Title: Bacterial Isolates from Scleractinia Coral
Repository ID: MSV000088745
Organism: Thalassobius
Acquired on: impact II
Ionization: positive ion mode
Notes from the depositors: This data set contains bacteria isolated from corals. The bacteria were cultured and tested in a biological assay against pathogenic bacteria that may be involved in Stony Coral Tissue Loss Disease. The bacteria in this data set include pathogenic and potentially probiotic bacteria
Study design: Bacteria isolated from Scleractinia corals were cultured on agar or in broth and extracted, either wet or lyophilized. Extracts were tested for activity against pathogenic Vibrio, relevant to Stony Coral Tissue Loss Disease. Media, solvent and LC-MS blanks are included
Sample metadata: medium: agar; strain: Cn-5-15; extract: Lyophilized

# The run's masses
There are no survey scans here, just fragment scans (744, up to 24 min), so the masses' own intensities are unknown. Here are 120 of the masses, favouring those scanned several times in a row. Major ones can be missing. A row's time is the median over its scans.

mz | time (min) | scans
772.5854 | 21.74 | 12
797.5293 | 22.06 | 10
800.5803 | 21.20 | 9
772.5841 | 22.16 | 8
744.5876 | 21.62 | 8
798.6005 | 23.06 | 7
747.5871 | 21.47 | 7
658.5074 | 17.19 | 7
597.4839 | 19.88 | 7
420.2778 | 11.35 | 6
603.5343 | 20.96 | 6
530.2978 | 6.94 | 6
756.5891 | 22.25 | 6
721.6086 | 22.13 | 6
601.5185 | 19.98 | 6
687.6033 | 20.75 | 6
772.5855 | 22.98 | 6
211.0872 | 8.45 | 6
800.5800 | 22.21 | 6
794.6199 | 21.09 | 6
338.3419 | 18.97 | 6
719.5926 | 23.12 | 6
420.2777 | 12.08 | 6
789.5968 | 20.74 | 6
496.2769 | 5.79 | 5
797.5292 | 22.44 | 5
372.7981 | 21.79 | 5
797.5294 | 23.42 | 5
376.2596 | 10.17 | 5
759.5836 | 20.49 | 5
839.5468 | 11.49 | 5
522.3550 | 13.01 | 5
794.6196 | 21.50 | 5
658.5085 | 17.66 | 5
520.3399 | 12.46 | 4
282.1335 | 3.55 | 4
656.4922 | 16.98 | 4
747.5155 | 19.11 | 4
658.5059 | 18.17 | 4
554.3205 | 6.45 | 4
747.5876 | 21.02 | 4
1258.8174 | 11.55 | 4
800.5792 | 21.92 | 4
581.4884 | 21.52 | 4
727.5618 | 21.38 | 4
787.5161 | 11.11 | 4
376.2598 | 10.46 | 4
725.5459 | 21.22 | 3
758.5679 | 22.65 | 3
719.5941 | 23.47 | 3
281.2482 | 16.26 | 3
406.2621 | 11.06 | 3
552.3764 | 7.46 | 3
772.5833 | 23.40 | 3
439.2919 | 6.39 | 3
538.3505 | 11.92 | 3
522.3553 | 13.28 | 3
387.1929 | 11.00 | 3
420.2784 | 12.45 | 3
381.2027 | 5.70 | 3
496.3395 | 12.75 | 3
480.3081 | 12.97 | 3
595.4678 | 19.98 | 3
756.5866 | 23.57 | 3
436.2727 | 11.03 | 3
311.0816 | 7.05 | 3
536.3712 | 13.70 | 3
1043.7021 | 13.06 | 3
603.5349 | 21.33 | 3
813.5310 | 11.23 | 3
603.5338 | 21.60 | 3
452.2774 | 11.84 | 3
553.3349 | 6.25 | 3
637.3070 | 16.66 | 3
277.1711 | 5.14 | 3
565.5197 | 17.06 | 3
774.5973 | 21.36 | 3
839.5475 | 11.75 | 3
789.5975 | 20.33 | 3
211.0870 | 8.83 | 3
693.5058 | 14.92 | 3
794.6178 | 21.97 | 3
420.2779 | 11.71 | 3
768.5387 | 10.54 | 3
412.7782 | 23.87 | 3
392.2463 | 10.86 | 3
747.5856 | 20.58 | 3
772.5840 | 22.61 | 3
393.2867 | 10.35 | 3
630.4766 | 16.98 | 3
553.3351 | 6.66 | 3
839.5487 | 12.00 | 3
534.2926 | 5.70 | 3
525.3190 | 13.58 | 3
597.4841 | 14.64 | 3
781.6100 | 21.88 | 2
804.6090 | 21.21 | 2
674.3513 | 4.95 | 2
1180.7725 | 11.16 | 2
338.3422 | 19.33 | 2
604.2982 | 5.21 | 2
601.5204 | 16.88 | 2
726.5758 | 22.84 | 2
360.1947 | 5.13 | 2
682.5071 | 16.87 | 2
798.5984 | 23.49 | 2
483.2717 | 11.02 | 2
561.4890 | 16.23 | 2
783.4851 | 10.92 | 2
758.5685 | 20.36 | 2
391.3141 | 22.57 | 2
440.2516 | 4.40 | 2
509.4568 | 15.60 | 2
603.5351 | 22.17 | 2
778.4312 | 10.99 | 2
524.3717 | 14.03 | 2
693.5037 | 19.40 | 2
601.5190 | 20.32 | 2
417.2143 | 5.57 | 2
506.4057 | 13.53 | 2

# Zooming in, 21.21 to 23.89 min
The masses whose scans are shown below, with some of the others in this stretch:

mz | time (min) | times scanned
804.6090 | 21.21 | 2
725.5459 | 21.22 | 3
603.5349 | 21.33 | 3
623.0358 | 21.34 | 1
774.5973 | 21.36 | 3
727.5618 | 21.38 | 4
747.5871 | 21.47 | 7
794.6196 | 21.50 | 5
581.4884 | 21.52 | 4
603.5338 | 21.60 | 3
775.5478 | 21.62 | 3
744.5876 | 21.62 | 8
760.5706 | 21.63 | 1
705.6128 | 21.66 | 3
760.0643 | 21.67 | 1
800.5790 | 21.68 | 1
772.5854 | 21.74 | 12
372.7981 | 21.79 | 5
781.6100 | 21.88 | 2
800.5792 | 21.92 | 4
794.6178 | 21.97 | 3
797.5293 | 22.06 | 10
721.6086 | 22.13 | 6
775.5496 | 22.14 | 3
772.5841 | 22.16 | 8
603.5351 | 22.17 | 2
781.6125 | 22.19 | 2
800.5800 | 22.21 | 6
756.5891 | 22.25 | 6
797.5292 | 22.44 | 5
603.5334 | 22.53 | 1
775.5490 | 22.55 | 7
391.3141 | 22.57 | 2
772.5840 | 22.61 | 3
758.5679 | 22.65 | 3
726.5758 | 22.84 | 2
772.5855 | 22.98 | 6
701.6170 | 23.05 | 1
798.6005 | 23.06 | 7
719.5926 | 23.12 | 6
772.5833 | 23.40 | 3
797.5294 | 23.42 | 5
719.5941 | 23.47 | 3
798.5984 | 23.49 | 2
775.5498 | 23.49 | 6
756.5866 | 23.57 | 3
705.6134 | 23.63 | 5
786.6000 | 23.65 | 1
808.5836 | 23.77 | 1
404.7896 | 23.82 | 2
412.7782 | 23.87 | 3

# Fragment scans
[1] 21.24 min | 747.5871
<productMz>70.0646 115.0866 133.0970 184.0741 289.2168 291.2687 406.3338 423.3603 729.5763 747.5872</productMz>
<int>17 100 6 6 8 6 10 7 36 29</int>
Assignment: Tentative composition C44H79N2O7+. A better scan would help confirm this. Estimated probability 0.79.
Peak formulas, by exact mass: 70.0646 = C4H8N+ | 115.0866 = C5H11N2O+ | 133.0970 = C5H13N2O2+ | 289.2168 = C19H29O2+ | 291.2687 = C20H35O+ | 729.5763 = C44H77N2O6+ loss of H2O | 747.5872 = precursor

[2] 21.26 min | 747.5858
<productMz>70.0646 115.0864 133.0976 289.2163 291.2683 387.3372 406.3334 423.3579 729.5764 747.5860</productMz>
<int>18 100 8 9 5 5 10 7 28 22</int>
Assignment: Tentative composition C44H79N2O7+. Estimated probability 0.81.
Peak formulas, by exact mass: 70.0646 = C4H8N+ | 115.0864 = C5H11N2O+ | 133.0976 = C5H13N2O2+ | 289.2163 = C19H29O2+ | 291.2683 = C20H35O+ | 387.3372 = C25H43N2O+ | 406.3334 = C25H44NO3+ | 423.3579 = C25H47N2O3+ | 729.5764 = C44H77N2O6+ loss of H2O | 747.5860 = precursor

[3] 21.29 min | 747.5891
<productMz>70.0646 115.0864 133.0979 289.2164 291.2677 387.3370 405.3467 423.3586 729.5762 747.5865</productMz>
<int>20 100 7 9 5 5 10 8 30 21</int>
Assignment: Tentative composition C44H79N2O7+. Estimated probability 0.81.
Peak formulas, by exact mass: 70.0646 = C4H8N+ | 115.0864 = C5H11N2O+ | 133.0979 = C5H13N2O2+ | 289.2164 = C19H29O2+ | 291.2677 = C20H35O+ | 387.3370 = C25H43N2O+ | 405.3467 = C25H45N2O2+ | 423.3586 = C25H47N2O3+ | 729.5762 = C44H77N2O6+ loss of H2O | 747.5865 = precursor

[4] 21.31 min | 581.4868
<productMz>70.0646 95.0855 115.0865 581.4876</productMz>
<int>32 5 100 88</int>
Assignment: Ion C34H65N2O5+, likely [M+H]+ of C34H64N2O5; structure open. Estimated probability 0.96. Class: Carboxylic acids and derivatives.
Structure candidates for C34H64N2O5 [M+H]+, most likely first: CCCCCC=CCCCCCCCC(=O)OC(CCCCCC)CCCCCCC(=O)NC(CCCN)C(=O)O (7%) | CCCCCCCCCC=CC(CCCCCCC(=O)NC(CCCN)C(=O)O)OC(=O)CCCCCCCCC (5%) | CCCCCCC=CCCCCCCCC(=O)OC(CCCCCC)CCCCCC(=O)NC(CCCN)C(=O)O (3%) | CCCCC=CCCCCCCCC(=O)OC(CCCCCCC)CCCCCCC(=O)NC(CCCN)C(=O)O (3%) | something else (82%)
Peak formulas, by exact mass: 70.0646 = C4H8N+ | 95.0855 = C7H11+ | 115.0865 = C5H11N2O+ | 581.4876 = precursor

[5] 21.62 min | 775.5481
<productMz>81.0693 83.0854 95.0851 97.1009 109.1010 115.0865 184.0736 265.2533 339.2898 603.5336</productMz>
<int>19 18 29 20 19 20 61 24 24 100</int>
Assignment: Fragments with one fitting formula: 115.0865 C5H11N2O+, 109.1010 C8H13+, 97.1009 C7H13+, 95.0851 C7H11+, 83.0854 C6H11+, 81.0693 C6H9+. No confident formula. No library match.

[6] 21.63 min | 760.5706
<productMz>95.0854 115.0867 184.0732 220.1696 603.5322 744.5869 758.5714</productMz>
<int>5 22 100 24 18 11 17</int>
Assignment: Fragments with one fitting formula: 115.0867 C5H11N2O+, 95.0854 C7H11+. No confident formula. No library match.

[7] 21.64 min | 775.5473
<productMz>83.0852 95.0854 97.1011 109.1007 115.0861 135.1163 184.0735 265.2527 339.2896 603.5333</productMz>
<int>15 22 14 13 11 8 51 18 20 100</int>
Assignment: Fragments with one fitting formula: 135.1163 C10H15+, 115.0861 C5H11N2O+, 109.1007 C8H13+, 97.1011 C7H13+, 95.0854 C7H11+, 83.0852 C6H11+. No confident formula. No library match.

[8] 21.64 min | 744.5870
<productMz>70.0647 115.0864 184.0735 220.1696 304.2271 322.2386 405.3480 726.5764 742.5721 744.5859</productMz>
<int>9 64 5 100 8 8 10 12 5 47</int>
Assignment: Precursor loses H2O to 726.5764. Fragments with one fitting formula: 115.0864 C5H11N2O+, 70.0647 C4H8N+. Tentative formulas, best first: C44H78N3O6+, score 0.31. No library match.

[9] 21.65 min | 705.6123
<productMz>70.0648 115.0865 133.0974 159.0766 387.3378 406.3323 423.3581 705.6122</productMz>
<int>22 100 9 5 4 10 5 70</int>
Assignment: Ion C43H81N2O5+, likely [M+H]+ of C43H80N2O5; structure open. Estimated probability 0.99.
Structure candidates for C43H80N2O5 [M+H]+, most likely first: CCCCCCCCC=CCCCCCCCC(=O)OC(C=CCCCCCCCC)CCCCCCCCC(=O)NC(CCCN)C(=O)O (17%) | CCCCCCCCC=CCCCCCCCC(=O)OC(CCCCCCCC=CCCCCCCCC)CC(=O)NC(CCCN)C(=O)O (in silico) (8%) | CCCCCCC=CCC=CCCCCCCCCCC(=O)OC(CCCCCCCC)CCCCCCCC(=O)NC(CCCN)C(=O)O (4%) | something else (71%)
Peak formulas, by exact mass: 70.0648 = C4H8N+ | 115.0865 = C5H11N2O+ | 133.0974 = C5H13N2O2+ | 159.0766 = C6H11N2O3+ | 387.3378 = C25H43N2O+ | 406.3323 = C25H44NO3+ | 423.3581 = C25H47N2O3+ | 705.6122 = precursor

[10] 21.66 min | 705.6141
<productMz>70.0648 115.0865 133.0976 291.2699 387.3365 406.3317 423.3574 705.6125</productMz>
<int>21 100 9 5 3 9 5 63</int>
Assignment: Ion C43H81N2O5+, likely [M+H]+ of C43H80N2O5; structure open. Estimated probability 0.99.
Structure candidates for C43H80N2O5 [M+H]+, most likely first: CCCCCCCCC=CCCCCCCCC(=O)OC(C=CCCCCCCCC)CCCCCCCCC(=O)NC(CCCN)C(=O)O (17%) | CCCCCCCCC=CCCCCCCCC(=O)OC(CCCCCCCC=CCCCCCCCC)CC(=O)NC(CCCN)C(=O)O (in silico) (8%) | CCCCCCC=CCC=CCCCCCCCCCC(=O)OC(CCCCCCCC)CCCCCCCC(=O)NC(CCCN)C(=O)O (4%) | something else (71%)
Peak formulas, by exact mass: 70.0648 = C4H8N+ | 115.0865 = C5H11N2O+ | 133.0976 = C5H13N2O2+ | 291.2699 = C20H35O+ | 406.3317 = C25H44NO3+ | 423.3574 = C25H47N2O3+ | 705.6125 = precursor

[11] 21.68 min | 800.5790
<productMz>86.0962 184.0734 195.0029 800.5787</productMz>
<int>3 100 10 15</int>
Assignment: Tentative composition C44H83NO9P+. Estimated probability 0.87. Class: Glycerophospholipids.
Peak formulas, by exact mass: 184.0734 = C5H15NO4P+ | 800.5787 = precursor

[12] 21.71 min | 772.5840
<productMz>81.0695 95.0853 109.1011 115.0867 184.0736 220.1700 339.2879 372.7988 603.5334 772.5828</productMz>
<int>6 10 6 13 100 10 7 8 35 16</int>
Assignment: Ion formula C43H83NO8P+; adduct and structure open. Estimated probability 0.99. Class: Glycerophospholipids.
Peak formulas, by exact mass: 81.0695 = C6H9+ | 95.0853 = C7H11+ | 109.1011 = C8H13+ | 184.0736 = C5H15NO4P+ | 220.1700 = C14H22NO+ | 339.2879 = C21H39O3+ | 603.5334 = C39H71O4+ | 772.5828 = precursor

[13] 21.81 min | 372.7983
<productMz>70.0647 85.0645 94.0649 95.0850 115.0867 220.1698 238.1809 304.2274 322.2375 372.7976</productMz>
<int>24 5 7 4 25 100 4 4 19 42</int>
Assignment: Fragments with one fitting formula: 115.0867 C5H11N2O+, 94.0649 C6H8N+, 70.0647 C4H8N+. No confident formula. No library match.

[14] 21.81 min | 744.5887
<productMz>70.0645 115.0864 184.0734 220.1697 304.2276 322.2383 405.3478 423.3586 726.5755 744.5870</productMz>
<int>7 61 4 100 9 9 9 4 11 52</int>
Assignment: Precursor loses H2O to 726.5755. Fragments with one fitting formula: 115.0864 C5H11N2O+, 70.0645 C4H8N+. Tentative formulas, best first: C44H78N3O6+, score 0.23. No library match.

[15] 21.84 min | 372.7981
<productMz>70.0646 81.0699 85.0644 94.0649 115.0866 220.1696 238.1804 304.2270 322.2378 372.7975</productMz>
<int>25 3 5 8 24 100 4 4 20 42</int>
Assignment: Fragments with one fitting formula: 115.0866 C5H11N2O+, 94.0649 C6H8N+, 70.0646 C4H8N+. No confident formula. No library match.

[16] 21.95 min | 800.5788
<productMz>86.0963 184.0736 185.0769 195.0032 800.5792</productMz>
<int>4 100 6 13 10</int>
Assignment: Tentative composition C44H83NO9P+. Estimated probability 0.88. Class: Glycerophospholipids.
Peak formulas, by exact mass: 184.0736 = C5H15NO4P+ | 800.5792 = precursor

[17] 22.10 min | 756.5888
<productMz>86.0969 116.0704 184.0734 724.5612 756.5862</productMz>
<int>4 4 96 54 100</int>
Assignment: Tentative composition C43H83NO7P+. Estimated probability 0.68. Class: Glycerophospholipids.
Peak formulas, by exact mass: 86.0969 = C5H12N+ | 116.0704 = C5H10NO2+ | 184.0734 = C5H15NO4P+ | 724.5612 = C42H79NO6P+ loss of CH4O | 756.5862 = precursor

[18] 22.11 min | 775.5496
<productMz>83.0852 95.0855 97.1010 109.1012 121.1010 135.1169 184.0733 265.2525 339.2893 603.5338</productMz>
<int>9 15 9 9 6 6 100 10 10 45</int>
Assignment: Fragments with one fitting formula: 135.1169 C10H15+, 121.1010 C9H13+, 109.1012 C8H13+, 97.1010 C7H13+, 95.0855 C7H11+, 83.0852 C6H11+. No confident formula. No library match.

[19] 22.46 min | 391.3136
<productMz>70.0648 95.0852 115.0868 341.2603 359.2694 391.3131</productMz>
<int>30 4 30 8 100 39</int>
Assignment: Fragments with one fitting formula: 115.0868 C5H11N2O+, 70.0648 C4H8N+. No confident formula. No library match.

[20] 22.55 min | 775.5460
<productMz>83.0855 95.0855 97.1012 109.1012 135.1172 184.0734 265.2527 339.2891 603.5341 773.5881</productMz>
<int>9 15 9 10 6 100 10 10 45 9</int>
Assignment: Fragments with one fitting formula: 135.1172 C10H15+, 109.1012 C8H13+, 97.1012 C7H13+, 95.0855 C7H11+, 83.0855 C6H11+. No confident formula. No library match.

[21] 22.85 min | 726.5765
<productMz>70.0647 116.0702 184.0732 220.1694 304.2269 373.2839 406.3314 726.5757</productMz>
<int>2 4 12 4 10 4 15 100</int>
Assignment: Fragments with one fitting formula: 116.0702 C5H10NO2+, 70.0647 C4H8N+. Tentative formulas, best first: C42H81NO6P+, score 0.34. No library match.

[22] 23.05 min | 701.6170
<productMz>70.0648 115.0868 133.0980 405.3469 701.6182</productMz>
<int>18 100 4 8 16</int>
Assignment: Fragments with one fitting formula: 115.0868 C5H11N2O+, 70.0648 C4H8N+. Tentative formulas, best first: C44H81N2O4+, score 0.18. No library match.

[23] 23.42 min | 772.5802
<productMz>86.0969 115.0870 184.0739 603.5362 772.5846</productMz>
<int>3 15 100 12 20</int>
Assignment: Ion C43H83NO8P+, likely [M+H]+ of C43H82NO8P; structure open. Estimated probability 0.82. Class: Glycerophospholipids. A better scan would help confirm this.
Peak formulas, by exact mass: 184.0739 = C5H15NO4P+ | 603.5362 = C39H71O4+ | 772.5846 = precursor

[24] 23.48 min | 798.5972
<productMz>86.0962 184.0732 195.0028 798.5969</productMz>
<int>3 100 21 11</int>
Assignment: Tentative composition C45H85NO8P+.
Peak formulas, by exact mass: 184.0732 = C5H15NO4P+ | 798.5969 = precursor

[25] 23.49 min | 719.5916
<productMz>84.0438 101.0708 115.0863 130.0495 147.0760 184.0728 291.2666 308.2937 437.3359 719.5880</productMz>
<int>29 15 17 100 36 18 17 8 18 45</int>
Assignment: Tentative composition C43H79N2O6+. Estimated probability 0.69.
Structure candidates for C43H78N2O6 [M+H]+, most likely first: CCCCCCCCC=CCCCCCCCC(=O)OC(CCCCCCCC=CCCCCCCCC)CC(=O)NC(CCC(N)=O)C(=O)O (in silico) (11%) | CCCCCCCCC=CCCCCCCCC(=O)OC(C=CCCCCCCCC)CCCCCCCCC(=O)NC(CCC(N)=O)C(=O)O (in silico) (3%) | CCCCCCC=CCCCCCCCC(=O)OC(CCCC=CCCCCCCCC)CCCCCCCC(=O)NC(CCC(N)=O)C(=O)O (in silico) (3%) | something else (83%)
Peak formulas, by exact mass: 84.0438 = C4H6NO+ | 101.0708 = C4H9N2O+ | 115.0863 = C5H11N2O+ | 130.0495 = C5H8NO3+ | 147.0760 = C5H11N2O3+ | 308.2937 = C20H38NO+ | 437.3359 = C25H45N2O4+ | 719.5880 = precursor

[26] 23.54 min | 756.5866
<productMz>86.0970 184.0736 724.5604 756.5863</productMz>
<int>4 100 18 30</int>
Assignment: Tentative composition C43H83NO7P+. Estimated probability 0.68. Class: Glycerophospholipids.
Peak formulas, by exact mass: 86.0970 = C5H12N+ | 184.0736 = C5H15NO4P+ | 724.5604 = C42H79NO6P+ loss of CH4O | 756.5863 = precursor

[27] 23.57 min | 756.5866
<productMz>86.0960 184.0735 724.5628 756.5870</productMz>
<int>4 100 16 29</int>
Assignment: Tentative composition C43H83NO7P+. Estimated probability 0.68. Class: Glycerophospholipids.
Peak formulas, by exact mass: 184.0735 = C5H15NO4P+ | 724.5628 = C42H79NO6P+ loss of CH4O | 756.5870 = precursor

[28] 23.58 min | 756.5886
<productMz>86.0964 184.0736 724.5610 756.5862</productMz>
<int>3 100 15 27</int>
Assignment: Tentative composition C43H83NO7P+. Estimated probability 0.68. Class: Glycerophospholipids.
Peak formulas, by exact mass: 184.0736 = C5H15NO4P+ | 724.5610 = C42H79NO6P+ loss of CH4O | 756.5862 = precursor

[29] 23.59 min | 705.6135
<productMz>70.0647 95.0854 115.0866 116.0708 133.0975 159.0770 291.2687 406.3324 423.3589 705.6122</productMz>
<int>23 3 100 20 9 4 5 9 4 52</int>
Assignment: Ion C43H81N2O5+, likely [M+H]+ of C43H80N2O5; structure open. Estimated probability 0.98.
Structure candidates for C43H80N2O5 [M+H]+, most likely first: CCCCCCCCC=CCCCCCCCC(=O)OC(C=CCCCCCCCC)CCCCCCCCC(=O)NC(CCCN)C(=O)O (17%) | CCCCCCCCC=CCCCCCCCC(=O)OC(CCCCCCCC=CCCCCCCCC)CC(=O)NC(CCCN)C(=O)O (in silico) (8%) | CCCCCCC=CCC=CCCCCCCCCCC(=O)OC(CCCCCCCC)CCCCCCCC(=O)NC(CCCN)C(=O)O (4%) | something else (71%)
Peak formulas, by exact mass: 70.0647 = C4H8N+ | 115.0866 = C5H11N2O+ | 116.0708 = C5H10NO2+ | 133.0975 = C5H13N2O2+ | 159.0770 = C6H11N2O3+ | 291.2687 = C20H35O+ | 406.3324 = C25H44NO3+ | 423.3589 = C25H47N2O3+ | 705.6122 = precursor

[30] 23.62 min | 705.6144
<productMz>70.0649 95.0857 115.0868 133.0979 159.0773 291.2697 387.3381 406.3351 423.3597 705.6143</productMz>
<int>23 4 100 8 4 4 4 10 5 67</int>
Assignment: Ion C43H81N2O5+, likely [M+H]+ of C43H80N2O5; structure open. Estimated probability 0.99.
Structure candidates for C43H80N2O5 [M+H]+, most likely first: CCCCCCCCC=CCCCCCCCC(=O)OC(C=CCCCCCCCC)CCCCCCCCC(=O)NC(CCCN)C(=O)O (17%) | CCCCCCCCC=CCCCCCCCC(=O)OC(CCCCCCCC=CCCCCCCCC)CC(=O)NC(CCCN)C(=O)O (in silico) (8%) | CCCCCCC=CCC=CCCCCCCCCCC(=O)OC(CCCCCCCC)CCCCCCCC(=O)NC(CCCN)C(=O)O (4%) | something else (71%)
Peak formulas, by exact mass: 70.0649 = C4H8N+ | 115.0868 = C5H11N2O+ | 133.0979 = C5H13N2O2+ | 291.2697 = C20H35O+ | 423.3597 = C25H47N2O3+ | 705.6143 = precursor

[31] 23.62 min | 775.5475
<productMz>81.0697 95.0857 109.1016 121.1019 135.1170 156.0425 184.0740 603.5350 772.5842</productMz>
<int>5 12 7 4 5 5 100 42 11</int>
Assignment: Fragments with one fitting formula: 109.1016 C8H13+, 95.0857 C7H11+, 81.0697 C6H9+. No confident formula. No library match.

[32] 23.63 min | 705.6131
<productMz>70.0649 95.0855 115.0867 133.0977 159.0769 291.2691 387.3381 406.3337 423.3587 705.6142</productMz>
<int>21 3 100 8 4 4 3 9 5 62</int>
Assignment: Ion C43H81N2O5+, likely [M+H]+ of C43H80N2O5; structure open. Estimated probability 0.99.
Structure candidates for C43H80N2O5 [M+H]+, most likely first: CCCCCCCCC=CCCCCCCCC(=O)OC(C=CCCCCCCCC)CCCCCCCCC(=O)NC(CCCN)C(=O)O (17%) | CCCCCCCCC=CCCCCCCCC(=O)OC(CCCCCCCC=CCCCCCCCC)CC(=O)NC(CCCN)C(=O)O (in silico) (8%) | CCCCCCC=CCC=CCCCCCCCCCC(=O)OC(CCCCCCCC)CCCCCCCC(=O)NC(CCCN)C(=O)O (4%) | something else (71%)
Peak formulas, by exact mass: 70.0649 = C4H8N+ | 115.0867 = C5H11N2O+ | 133.0977 = C5H13N2O2+ | 291.2691 = C20H35O+ | 406.3337 = C25H44NO3+ | 423.3587 = C25H47N2O3+ | 705.6142 = precursor

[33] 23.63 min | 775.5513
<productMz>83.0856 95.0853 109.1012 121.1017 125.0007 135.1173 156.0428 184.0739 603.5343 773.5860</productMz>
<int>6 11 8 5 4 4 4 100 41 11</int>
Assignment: Fragments with one fitting formula: 109.1012 C8H13+, 95.0853 C7H11+, 83.0856 C6H11+. No confident formula. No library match.

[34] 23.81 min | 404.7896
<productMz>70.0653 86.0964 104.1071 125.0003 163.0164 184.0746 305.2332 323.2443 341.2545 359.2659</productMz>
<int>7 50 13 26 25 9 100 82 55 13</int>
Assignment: Fragments with one fitting formula: 104.1071 C5H14NO+, 86.0964 C5H12N+, 70.0653 C4H8N+. No confident formula. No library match.

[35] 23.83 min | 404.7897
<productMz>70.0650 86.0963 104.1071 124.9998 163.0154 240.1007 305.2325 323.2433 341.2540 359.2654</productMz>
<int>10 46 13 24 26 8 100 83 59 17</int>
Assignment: Fragments with one fitting formula: 104.1071 C5H14NO+, 86.0963 C5H12N+, 70.0650 C4H8N+. No confident formula. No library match.

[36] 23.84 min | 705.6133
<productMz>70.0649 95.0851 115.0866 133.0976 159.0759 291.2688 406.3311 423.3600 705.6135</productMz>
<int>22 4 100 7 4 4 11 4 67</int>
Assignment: Ion C43H81N2O5+, likely [M+H]+ of C43H80N2O5; structure open. Estimated probability 0.99.
Structure candidates for C43H80N2O5 [M+H]+, most likely first: CCCCCCCCC=CCCCCCCCC(=O)OC(C=CCCCCCCCC)CCCCCCCCC(=O)NC(CCCN)C(=O)O (17%) | CCCCCCCCC=CCCCCCCCC(=O)OC(CCCCCCCC=CCCCCCCCC)CC(=O)NC(CCCN)C(=O)O (in silico) (8%) | CCCCCCC=CCC=CCCCCCCCCCC(=O)OC(CCCCCCCC)CCCCCCCC(=O)NC(CCCN)C(=O)O (4%) | something else (71%)
Peak formulas, by exact mass: 70.0649 = C4H8N+ | 115.0866 = C5H11N2O+ | 133.0976 = C5H13N2O2+ | 406.3311 = C25H44NO3+ | 705.6135 = precursor

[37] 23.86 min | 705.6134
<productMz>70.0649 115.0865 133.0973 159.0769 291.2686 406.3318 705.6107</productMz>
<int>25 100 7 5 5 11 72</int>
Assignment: Ion C43H81N2O5+, likely [M+H]+ of C43H80N2O5; structure open. Estimated probability 0.99.
Structure candidates for C43H80N2O5 [M+H]+, most likely first: CCCCCCCCC=CCCCCCCCC(=O)OC(C=CCCCCCCCC)CCCCCCCCC(=O)NC(CCCN)C(=O)O (17%) | CCCCCCCCC=CCCCCCCCC(=O)OC(CCCCCCCC=CCCCCCCCC)CC(=O)NC(CCCN)C(=O)O (in silico) (8%) | CCCCCCC=CCC=CCCCCCCCCCC(=O)OC(CCCCCCCC)CCCCCCCC(=O)NC(CCCN)C(=O)O (4%) | something else (71%)
Peak formulas, by exact mass: 70.0649 = C4H8N+ | 115.0865 = C5H11N2O+ | 133.0973 = C5H13N2O2+ | 159.0769 = C6H11N2O3+ | 291.2686 = C20H35O+ | 406.3318 = C25H44NO3+ | 705.6107 = precursor

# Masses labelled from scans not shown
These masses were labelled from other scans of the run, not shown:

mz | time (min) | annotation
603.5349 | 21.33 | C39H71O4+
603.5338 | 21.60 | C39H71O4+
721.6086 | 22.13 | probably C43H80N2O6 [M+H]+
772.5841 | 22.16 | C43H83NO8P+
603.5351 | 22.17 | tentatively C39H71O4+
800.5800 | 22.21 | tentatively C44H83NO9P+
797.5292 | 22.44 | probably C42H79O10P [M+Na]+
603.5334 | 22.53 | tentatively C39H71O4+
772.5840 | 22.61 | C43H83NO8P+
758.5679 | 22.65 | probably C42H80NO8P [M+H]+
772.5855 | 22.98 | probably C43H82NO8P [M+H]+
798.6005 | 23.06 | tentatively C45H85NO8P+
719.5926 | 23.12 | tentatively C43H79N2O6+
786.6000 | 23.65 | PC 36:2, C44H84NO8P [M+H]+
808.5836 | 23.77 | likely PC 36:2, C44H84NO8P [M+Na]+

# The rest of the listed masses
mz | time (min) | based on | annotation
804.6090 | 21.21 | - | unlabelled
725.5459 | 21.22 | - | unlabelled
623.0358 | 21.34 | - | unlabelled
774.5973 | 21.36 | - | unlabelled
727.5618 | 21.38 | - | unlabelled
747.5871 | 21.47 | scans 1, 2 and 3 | tentatively C44H79N2O7+
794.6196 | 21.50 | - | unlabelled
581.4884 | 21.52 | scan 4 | probably C34H64N2O5 [M+H]+
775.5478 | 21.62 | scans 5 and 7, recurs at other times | unlabelled (perhaps background, or a peak's tail)
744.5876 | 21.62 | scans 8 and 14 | unlabelled
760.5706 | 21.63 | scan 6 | unlabelled
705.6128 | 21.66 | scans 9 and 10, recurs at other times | probably C43H80N2O5 [M+H]+ (perhaps background, or a peak's tail)
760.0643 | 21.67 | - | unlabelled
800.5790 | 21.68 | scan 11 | tentatively C44H83NO9P+
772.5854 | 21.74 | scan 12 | C43H83NO8P+
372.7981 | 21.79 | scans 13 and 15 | unlabelled
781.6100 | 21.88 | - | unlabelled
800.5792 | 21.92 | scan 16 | tentatively C44H83NO9P+
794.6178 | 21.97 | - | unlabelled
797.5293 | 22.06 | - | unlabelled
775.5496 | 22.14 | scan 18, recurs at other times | unlabelled (perhaps background, or a peak's tail)
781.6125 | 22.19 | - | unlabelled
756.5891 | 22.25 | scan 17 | tentatively C43H83NO7P+
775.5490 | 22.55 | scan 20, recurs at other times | unlabelled (perhaps background, or a peak's tail)
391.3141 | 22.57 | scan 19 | unlabelled
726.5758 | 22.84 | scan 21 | unlabelled
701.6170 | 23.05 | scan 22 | unlabelled
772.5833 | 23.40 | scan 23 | probably C43H82NO8P [M+H]+
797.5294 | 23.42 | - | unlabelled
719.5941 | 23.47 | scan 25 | tentatively C43H79N2O6+
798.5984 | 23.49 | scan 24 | tentatively C45H85NO8P+
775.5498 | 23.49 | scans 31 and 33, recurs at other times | unlabelled (perhaps background, or a peak's tail)
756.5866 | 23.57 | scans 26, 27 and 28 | tentatively C43H83NO7P+
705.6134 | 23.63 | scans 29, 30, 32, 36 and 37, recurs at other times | probably C43H80N2O5 [M+H]+ (perhaps background, or a peak's tail)
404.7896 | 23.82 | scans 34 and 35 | unlabelled
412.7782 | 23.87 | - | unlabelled